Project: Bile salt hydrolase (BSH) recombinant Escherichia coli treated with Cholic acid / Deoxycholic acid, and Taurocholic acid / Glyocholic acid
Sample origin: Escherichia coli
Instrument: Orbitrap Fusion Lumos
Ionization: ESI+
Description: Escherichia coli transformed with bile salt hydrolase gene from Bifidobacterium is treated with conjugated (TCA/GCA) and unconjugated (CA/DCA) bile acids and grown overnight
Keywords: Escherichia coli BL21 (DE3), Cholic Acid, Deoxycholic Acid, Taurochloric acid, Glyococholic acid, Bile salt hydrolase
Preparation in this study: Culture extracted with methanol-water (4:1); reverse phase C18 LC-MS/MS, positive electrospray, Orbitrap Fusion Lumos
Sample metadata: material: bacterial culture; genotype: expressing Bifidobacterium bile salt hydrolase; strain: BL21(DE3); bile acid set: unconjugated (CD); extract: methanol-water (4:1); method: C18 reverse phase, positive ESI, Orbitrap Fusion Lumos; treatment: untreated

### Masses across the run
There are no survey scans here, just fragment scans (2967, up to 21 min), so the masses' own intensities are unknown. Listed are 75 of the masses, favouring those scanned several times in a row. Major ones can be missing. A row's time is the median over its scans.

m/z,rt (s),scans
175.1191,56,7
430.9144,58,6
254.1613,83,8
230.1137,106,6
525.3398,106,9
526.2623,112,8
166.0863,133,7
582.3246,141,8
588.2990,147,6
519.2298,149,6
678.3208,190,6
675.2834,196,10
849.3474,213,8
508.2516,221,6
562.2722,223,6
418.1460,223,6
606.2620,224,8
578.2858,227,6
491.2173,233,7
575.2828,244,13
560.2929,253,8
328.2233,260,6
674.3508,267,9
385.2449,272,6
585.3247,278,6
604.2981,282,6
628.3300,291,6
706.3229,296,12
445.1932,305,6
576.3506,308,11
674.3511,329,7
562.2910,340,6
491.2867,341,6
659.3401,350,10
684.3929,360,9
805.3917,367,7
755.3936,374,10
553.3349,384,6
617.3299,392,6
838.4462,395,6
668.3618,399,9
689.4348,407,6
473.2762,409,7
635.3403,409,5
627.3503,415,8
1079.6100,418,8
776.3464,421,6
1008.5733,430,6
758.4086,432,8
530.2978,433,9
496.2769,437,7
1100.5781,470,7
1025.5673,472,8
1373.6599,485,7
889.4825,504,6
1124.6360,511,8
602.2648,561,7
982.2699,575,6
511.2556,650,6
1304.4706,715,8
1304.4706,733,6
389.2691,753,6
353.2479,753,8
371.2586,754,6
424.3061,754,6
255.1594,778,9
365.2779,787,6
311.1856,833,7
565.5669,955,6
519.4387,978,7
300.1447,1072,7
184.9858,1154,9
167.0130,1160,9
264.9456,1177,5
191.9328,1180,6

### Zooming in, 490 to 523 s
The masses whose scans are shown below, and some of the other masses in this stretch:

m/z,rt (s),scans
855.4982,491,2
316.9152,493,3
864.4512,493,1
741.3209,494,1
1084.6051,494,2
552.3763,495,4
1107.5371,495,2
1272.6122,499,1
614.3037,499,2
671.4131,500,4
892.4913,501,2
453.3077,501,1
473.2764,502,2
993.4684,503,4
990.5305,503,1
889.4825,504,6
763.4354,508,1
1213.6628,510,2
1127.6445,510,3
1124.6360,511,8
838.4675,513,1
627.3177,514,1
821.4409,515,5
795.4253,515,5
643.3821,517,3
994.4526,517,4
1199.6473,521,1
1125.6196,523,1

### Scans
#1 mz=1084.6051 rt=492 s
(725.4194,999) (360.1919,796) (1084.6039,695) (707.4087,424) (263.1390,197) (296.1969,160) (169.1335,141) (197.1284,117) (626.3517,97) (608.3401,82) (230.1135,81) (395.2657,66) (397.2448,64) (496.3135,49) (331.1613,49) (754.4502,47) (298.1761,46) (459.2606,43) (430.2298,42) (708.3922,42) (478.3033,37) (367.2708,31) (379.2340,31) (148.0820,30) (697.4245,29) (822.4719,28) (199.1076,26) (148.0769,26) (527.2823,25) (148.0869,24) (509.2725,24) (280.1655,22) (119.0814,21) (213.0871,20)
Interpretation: Tentatively CC(C)C(NC(=O)C(NC(=O)C1CCCN1C(=O)C(NC(=O)C(CCC(N)=O)NC(=O)C(N)C(C)O)C(C)O)C(C)C)C(=O)NC(C(=O)N1CCCC1C(=O)N1CCCC1C(=O)NC(Cc1ccccc1)C(=O)O)C(C)C or a related isomer (C52H81N11O14, [M+H]+).
Structure candidates for C52H81N11O14 [M+H]+, most likely first:
- CC(C)C(NC(=O)C(NC(=O)C1CCCN1C(=O)C(NC(=O)C(CCC(N)=O)NC(=O)C(N)C(C)O)C(C)O)C(C)C)C(=O)NC(C(=O)N1CCCC1C(=O)N1CCCC1C(=O)NC(Cc1ccccc1)C(=O)O)C(C)C: 0.15
- none of these: 0.85
Assigned peaks:
- 169.1335: C9H17N2O+
- 197.1284: C10H17N2O2+
- 230.1135: C9H16N3O4+
- 263.1390: C14H19N2O3+
- 296.1969: C15H26N3O3+
- 298.1761: C14H24N3O4+
- 1084.6039: C52H82N11O14+ precursor

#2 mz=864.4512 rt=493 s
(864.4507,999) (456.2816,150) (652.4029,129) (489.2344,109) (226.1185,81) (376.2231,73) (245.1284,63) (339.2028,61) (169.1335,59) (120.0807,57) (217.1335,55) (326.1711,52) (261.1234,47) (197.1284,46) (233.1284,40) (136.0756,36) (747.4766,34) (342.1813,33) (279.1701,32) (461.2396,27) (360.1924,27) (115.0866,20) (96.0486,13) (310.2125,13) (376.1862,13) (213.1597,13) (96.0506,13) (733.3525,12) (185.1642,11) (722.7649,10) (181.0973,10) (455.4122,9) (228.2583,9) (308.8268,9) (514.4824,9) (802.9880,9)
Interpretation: Fragments with one fitting formula: 169.1335 C9H17N2O+, 136.0756 C8H10NO+, 120.0807 C8H10N+, 115.0866 C5H11N2O+. Often a marker: 136.0756 (tyrosine immonium), 120.0807 (phenylalanine immonium); isomers are possible.

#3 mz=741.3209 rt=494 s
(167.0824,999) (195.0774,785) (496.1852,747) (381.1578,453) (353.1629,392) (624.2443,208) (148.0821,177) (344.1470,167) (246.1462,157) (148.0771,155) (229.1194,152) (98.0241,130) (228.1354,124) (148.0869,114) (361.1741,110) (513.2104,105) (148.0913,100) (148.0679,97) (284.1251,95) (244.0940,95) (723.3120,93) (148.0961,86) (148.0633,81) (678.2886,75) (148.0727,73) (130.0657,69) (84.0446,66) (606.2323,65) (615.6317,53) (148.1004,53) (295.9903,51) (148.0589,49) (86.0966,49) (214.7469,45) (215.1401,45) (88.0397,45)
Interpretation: Fragments with one fitting formula: 84.0446 C4H6NO+.

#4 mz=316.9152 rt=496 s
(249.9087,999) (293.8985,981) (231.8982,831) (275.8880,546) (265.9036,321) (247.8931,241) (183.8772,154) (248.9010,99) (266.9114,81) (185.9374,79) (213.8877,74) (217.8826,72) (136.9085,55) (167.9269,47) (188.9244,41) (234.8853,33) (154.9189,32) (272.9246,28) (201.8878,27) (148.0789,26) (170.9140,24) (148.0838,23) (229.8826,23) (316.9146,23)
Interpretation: Reads as inorganic or metal-containing ion.

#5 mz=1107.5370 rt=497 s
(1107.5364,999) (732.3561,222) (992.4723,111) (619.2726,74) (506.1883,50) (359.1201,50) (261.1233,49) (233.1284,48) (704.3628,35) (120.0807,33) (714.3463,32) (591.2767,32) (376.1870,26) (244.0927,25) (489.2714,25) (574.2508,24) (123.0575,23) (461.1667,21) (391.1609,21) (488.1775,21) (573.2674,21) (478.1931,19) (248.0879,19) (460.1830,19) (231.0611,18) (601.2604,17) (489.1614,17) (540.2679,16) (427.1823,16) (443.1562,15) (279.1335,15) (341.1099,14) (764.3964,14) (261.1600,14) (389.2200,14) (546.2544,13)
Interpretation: Tentative composition C53H75N10O16+.
Assigned peaks:
- 120.0807: C8H10N+
- 231.0611: C8H11N2O6+
- 233.1284: C13H17N2O2+
- 244.0927: C9H14N3O5+
- 261.1233: C14H17N2O3+
- 261.1600: C15H21N2O2+
- 279.1335: C14H19N2O4+
- 389.2200: C21H25N8+
- 391.1609: C18H23N4O6+
- 1107.5364: C53H75N10O16+ precursor

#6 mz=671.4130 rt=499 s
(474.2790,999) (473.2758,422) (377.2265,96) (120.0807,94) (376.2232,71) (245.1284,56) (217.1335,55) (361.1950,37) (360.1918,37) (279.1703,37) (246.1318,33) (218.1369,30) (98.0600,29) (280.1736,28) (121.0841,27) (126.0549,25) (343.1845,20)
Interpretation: Tentatively CC(C)CC(NC(=O)C(Cc1ccccc1)NC(=O)C1CCCN1C(=O)C1CCCN1C(=O)C(NC(=O)C(N)C(C)C)C(C)C)C(=O)O or a related isomer (C35H54N6O7, [M+H]+). Likely class: Polypeptides.
Assigned peaks:
- 120.0807: C8H10N+
- 217.1335: C13H17N2O+
- 245.1284: C14H17N2O2+
- 376.2232: C20H30N3O4+
- 473.2758: C25H37N4O5+
- 474.2790: C20H38N6O7+•

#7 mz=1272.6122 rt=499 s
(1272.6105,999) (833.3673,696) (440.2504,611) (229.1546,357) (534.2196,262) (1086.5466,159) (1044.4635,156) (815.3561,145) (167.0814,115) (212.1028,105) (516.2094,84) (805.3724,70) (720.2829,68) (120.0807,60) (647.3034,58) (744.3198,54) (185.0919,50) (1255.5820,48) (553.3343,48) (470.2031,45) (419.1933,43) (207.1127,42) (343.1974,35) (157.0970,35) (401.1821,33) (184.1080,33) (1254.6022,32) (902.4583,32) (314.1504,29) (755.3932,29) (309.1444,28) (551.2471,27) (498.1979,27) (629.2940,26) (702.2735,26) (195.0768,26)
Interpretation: Fragments with one fitting formula: 167.0814 C8H11N2O2+, 120.0807 C8H10N+.

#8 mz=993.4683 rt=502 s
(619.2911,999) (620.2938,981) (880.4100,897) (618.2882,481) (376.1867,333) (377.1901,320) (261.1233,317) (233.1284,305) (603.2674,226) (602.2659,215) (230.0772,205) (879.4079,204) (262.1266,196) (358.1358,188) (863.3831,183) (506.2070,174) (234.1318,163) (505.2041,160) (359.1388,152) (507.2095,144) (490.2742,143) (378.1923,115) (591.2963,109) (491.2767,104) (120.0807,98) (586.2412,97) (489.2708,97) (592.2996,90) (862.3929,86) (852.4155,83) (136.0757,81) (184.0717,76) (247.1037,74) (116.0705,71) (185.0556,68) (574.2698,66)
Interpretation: Ion C47H65N10O14+, likely [M+H]+ of C47H64N10O14; structure open. A better scan would help confirm this.
Assigned peaks:
- 116.0705: C5H10NO2+
- 120.0807: C8H10N+
- 136.0757: C8H10NO+
- 184.0717: C7H10N3O3+
- 185.0556: C7H9N2O4+
- 230.0772: C8H12N3O5+
- 233.1284: C13H17N2O2+
- 247.1037: C8H15N4O5+
- 261.1233: C14H17N2O3+
- 377.1901: C28H25O+
- 618.2882: C28H40N7O9+
- 862.3929: C38H56N9O14+

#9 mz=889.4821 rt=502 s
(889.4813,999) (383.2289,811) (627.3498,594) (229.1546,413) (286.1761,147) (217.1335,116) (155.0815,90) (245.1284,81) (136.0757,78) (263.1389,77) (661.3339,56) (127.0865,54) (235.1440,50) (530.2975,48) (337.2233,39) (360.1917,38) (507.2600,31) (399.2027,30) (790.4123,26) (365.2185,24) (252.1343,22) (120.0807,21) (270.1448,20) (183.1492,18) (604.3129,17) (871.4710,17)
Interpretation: Tentatively CCC(C)C(NC(=O)C1CCCN1C(=O)CNC(=O)C1CCCN1C(=O)C(Cc1ccccc1)NC(=O)C1CCCN1C(=O)C(Cc1ccc(O)cc1)NC(=O)C(N)C(C)C)C(=O)O or a related isomer (C46H64N8O10, [M+H]+). Likely class: Carboxylic acids and derivatives.
Structure candidates for C46H64N8O10 [M+H]+, most likely first:
- CCC(C)C(NC(=O)C1CCCN1C(=O)CNC(=O)C1CCCN1C(=O)C(Cc1ccccc1)NC(=O)C1CCCN1C(=O)C(Cc1ccc(O)cc1)NC(=O)C(N)C(C)C)C(=O)O: 0.38
- none of these: 0.62
Assigned peaks:
- 127.0865: C6H11N2O+
- 136.0757: C8H10NO+
- 155.0815: C7H11N2O2+
- 217.1335: C13H17N2O+
- 229.1546: C11H21N2O3+
- 235.1440: C13H19N2O2+
- 245.1284: C14H17N2O2+
- 263.1389: C14H19N2O3+
- 286.1761: C13H24N3O4+
- 337.2233: C17H29N4O3+
- 360.1917: C19H26N3O4+
- 530.2975: C27H40N5O6+
- 627.3498: C32H47N6O7+
- 661.3339: C35H45N6O7+
- 889.4813: C46H65N8O10+ precursor

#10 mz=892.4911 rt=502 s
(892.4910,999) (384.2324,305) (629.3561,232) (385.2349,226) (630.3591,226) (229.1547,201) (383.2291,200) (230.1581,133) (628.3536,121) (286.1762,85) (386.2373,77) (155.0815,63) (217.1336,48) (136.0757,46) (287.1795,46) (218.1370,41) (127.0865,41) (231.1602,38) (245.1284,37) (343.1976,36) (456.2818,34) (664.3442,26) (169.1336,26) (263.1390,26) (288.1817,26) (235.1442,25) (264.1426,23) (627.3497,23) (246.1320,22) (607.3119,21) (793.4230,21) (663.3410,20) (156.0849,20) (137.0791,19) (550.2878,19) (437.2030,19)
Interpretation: Fragments with one fitting formula: 169.1336 C9H17N2O+, 155.0815 C7H11N2O2+, 136.0757 C8H10NO+, 127.0865 C6H11N2O+. Often a marker: 136.0757 (tyrosine immonium); isomers are possible.

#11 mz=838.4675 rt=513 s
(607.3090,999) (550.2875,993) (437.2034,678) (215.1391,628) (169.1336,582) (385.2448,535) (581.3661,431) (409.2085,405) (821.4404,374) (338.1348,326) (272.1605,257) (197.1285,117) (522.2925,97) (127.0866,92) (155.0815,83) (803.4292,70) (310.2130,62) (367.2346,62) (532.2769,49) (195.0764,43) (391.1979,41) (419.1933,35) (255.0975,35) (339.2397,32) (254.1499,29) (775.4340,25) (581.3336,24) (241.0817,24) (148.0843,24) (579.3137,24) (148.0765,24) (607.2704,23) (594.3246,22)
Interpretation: Ion C38H64N9O12+, likely [M+NH4]+ of C38H60N8O12; structure open.
Structure candidates for C38H60N8O12 [M+NH4]+, most likely first:
- CC(C)CC(NC(=O)C(NC(=O)C1CCCN1C(=O)C(CCC(=O)O)NC(=O)C1CCC(=O)N1)C(C)C)C(=O)NCC(=O)N1CCCC1C(=O)NC(C(=O)O)C(C)C (in silico): 0.08
- CCC(C)C(NC(=O)C(NC(=O)C1CCCN1C(=O)C(CCC(=O)O)NC(=O)C1CCC(=O)N1)C(C)C)C(=O)NCC(=O)N1CCCC1C(=O)NC(C(=O)O)C(C)C (in silico): 0.05
- none of these: 0.87
Assigned peaks:
- 127.0866: C6H11N2O+
- 155.0815: C7H11N2O2+
- 169.1336: C9H17N2O+
- 195.0764: C9H11N2O3+
- 197.1285: C10H17N2O2+
- 215.1391: C10H19N2O3+
- 272.1605: C12H22N3O4+
- 310.2130: C16H28N3O3+
- 522.2925: C25H40N5O7+
- 532.2769: C26H38N5O7+
- 550.2875: C26H40N5O8+
- 803.4292: C38H59N8O11+ (loss of H2O + NH3)
- 821.4404: C38H61N8O12+ (loss of NH3)

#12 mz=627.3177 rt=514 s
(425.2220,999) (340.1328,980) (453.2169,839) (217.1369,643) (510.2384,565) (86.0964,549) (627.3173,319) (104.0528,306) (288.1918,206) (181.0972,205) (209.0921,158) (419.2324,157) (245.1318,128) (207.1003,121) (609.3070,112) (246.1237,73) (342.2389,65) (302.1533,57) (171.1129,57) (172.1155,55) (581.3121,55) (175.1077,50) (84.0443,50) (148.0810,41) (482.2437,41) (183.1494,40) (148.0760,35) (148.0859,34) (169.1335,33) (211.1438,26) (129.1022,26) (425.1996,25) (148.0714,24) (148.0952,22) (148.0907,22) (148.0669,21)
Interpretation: Ion C28H47N6O8S+, likely [M+H]+ of C28H46N6O8S; structure open.
Assigned peaks:
- 84.0443: C4H6NO+
- 86.0964: C5H12N+
- 104.0528: C4H10NS+
- 171.1129: C8H15N2O2+
- 172.1155: C9H18NS+
- 175.1077: C7H15N2O3+
- 181.0972: C9H13N2O2+
- 207.1003: C10H13N3O2+•
- 209.0921: C10H13N2O3+
- 217.1369: C10H21N2OS+
- 246.1237: C13H16N3O2+
- 288.1918: C13H26N3O4+
- 342.2389: C17H32N3O4+
- 425.2220: C20H33N4O4S+
- 453.2169: C21H33N4O5S+
- 482.2437: C22H36N5O5S+
- 510.2384: C23H36N5O6S+
- 581.3121: C27H45N6O6S+ (loss of CH2O2)
- 609.3070: C28H45N6O7S+ (loss of H2O)
- 627.3173: C28H47N6O8S+ precursor

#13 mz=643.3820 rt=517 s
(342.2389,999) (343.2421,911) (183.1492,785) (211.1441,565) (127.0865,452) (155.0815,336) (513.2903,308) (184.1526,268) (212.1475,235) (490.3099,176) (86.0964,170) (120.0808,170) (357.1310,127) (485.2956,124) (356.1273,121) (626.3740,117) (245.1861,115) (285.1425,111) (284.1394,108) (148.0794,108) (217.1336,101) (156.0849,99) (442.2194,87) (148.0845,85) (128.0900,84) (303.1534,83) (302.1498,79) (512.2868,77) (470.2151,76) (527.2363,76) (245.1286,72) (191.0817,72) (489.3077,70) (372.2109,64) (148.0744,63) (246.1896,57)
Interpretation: Tentatively CCC(C)C(NC(=O)C1CCCN1C(=O)C(Cc1ccccc1)NC(=O)C1CCCN1C(=O)CN)C(=O)NC(CC(C)C)C(=O)O or a related isomer (C33H50N6O7, [M+H]+).
Structure candidates for C33H50N6O7 [M+H]+, most likely first:
- CCC(C)C(NC(=O)C1CCCN1C(=O)C(Cc1ccccc1)NC(=O)C1CCCN1C(=O)CN)C(=O)NC(CC(C)C)C(=O)O: 0.15
- CCC(C)C(NC(=O)C(NC(=O)C1CCCN1C(=O)C(Cc1ccccc1)NC(=O)C1CCCN1C(=O)CN)C(C)CC)C(=O)O: 0.08
- CC(C)CC(NC(=O)C(CC(C)C)NC(=O)C1CCCN1C(=O)C(Cc1ccccc1)NC(=O)C1CCCN1C(=O)CN)C(=O)O (in silico): 0.03
- none of these: 0.74
Assigned peaks:
- 86.0964: C5H12N+
- 120.0808: C8H10N+
- 127.0865: C6H11N2O+
- 155.0815: C7H11N2O2+
- 183.1492: C10H19N2O+
- 191.0817: C10H11N2O2+
- 211.1441: C11H19N2O2+
- 217.1336: C13H17N2O+
- 245.1286: C14H17N2O2+
- 245.1861: C12H25N2O3+
- 284.1394: C16H18N3O2+
- 285.1425: C11H19N5O4+•
- 302.1498: C16H20N3O3+
- 342.2389: C17H32N3O4+
- 343.2421: C26H31+
- 357.1310: C16H17N6O4+
- 485.2956: C23H41N4O7+
- 489.3077: C26H41N4O5+
- 490.3099: C21H42N6O7+•
- 512.2868: C27H38N5O5+

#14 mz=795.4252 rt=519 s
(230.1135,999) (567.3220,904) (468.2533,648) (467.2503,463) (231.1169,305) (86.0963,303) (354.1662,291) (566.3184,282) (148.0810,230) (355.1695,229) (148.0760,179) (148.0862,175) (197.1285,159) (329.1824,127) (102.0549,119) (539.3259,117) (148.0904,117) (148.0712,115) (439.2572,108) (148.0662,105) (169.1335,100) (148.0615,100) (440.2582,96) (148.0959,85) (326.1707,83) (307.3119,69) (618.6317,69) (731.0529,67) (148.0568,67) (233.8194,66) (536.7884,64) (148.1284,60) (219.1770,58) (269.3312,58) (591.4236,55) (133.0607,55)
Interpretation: Ion C36H59N8O12+, likely [M+H]+ of C36H58N8O12; structure open.
Assigned peaks:
- 86.0963: C5H12N+
- 102.0549: C4H8NO2+
- 133.0607: C4H9N2O3+
- 169.1335: C9H17N2O+
- 197.1285: C10H17N2O2+
- 230.1135: C9H16N3O4+
- 326.1707: C15H24N3O5+
- 355.1695: C25H23O2+
- 566.3184: C27H44N5O8+
- 567.3220: C24H47N4O11+

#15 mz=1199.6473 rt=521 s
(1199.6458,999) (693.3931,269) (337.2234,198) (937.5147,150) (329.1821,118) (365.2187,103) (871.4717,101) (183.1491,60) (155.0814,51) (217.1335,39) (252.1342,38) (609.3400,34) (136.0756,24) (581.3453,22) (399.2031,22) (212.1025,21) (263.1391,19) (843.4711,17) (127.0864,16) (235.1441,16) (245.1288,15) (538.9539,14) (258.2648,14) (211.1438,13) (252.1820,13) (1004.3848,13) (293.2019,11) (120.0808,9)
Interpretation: Fragments with one fitting formula: 155.0814 C7H11N2O2+, 136.0756 C8H10NO+, 127.0864 C6H11N2O+.

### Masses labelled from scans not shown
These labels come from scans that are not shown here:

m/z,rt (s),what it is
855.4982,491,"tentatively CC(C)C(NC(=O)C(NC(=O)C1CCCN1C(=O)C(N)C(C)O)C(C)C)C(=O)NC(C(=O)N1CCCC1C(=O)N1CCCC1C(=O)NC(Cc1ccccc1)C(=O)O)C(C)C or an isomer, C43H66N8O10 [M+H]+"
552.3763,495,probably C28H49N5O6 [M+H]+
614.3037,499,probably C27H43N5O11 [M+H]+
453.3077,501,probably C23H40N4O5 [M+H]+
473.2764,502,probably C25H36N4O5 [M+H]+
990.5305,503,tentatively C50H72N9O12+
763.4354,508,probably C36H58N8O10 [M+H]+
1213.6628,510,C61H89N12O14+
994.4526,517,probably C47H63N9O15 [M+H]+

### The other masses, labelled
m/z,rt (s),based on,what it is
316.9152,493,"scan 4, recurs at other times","probably an inorganic or metal-containing ion (perhaps background, or a peak's tail)"
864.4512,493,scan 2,unassigned
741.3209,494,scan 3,unassigned
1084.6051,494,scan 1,"tentatively CC(C)C(NC(=O)C(NC(=O)C1CCCN1C(=O)C(NC(=O)C(CCC(N)=O)NC(=O)C(N)C(C)O)C(C)O)C(C)C)C(=O)NC(C(=O)N1CCCC1C(=O)N1CCCC1C(=O)NC(Cc1ccccc1)C(=O)O)C(C)C or an isomer, C52H81N11O14 [M+H]+"
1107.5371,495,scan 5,tentatively C53H75N10O16+
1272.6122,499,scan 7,unassigned
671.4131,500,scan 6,"tentatively CC(C)CC(NC(=O)C(Cc1ccccc1)NC(=O)C1CCCN1C(=O)C1CCCN1C(=O)C(NC(=O)C(N)C(C)C)C(C)C)C(=O)O or an isomer, C35H54N6O7 [M+H]+"
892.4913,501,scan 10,unassigned
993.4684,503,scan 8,probably C47H64N10O14 [M+H]+
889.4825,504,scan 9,"tentatively CCC(C)C(NC(=O)C1CCCN1C(=O)CNC(=O)C1CCCN1C(=O)C(Cc1ccccc1)NC(=O)C1CCCN1C(=O)C(Cc1ccc(O)cc1)NC(=O)C(N)C(C)C)C(=O)O or an isomer, C46H64N8O10 [M+H]+"
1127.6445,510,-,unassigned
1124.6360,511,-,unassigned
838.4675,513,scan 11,probably C38H60N8O12 [M+NH4]+
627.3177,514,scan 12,probably C28H46N6O8S [M+H]+
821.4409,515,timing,probably [M+H]+ of the molecule that gives 838.4675 (C38H60N8O12)
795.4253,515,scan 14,probably C36H58N8O12 [M+H]+
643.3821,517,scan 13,"tentatively CCC(C)C(NC(=O)C1CCCN1C(=O)C(Cc1ccccc1)NC(=O)C1CCCN1C(=O)CN)C(=O)NC(CC(C)C)C(=O)O or an isomer, C33H50N6O7 [M+H]+"
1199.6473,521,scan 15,unassigned
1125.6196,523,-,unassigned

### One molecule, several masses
- At 513 s, 2 masses probably come from one molecule, C38H60N8O12: 838.4675 [M+NH4]+ and 821.4409 [M+H]+.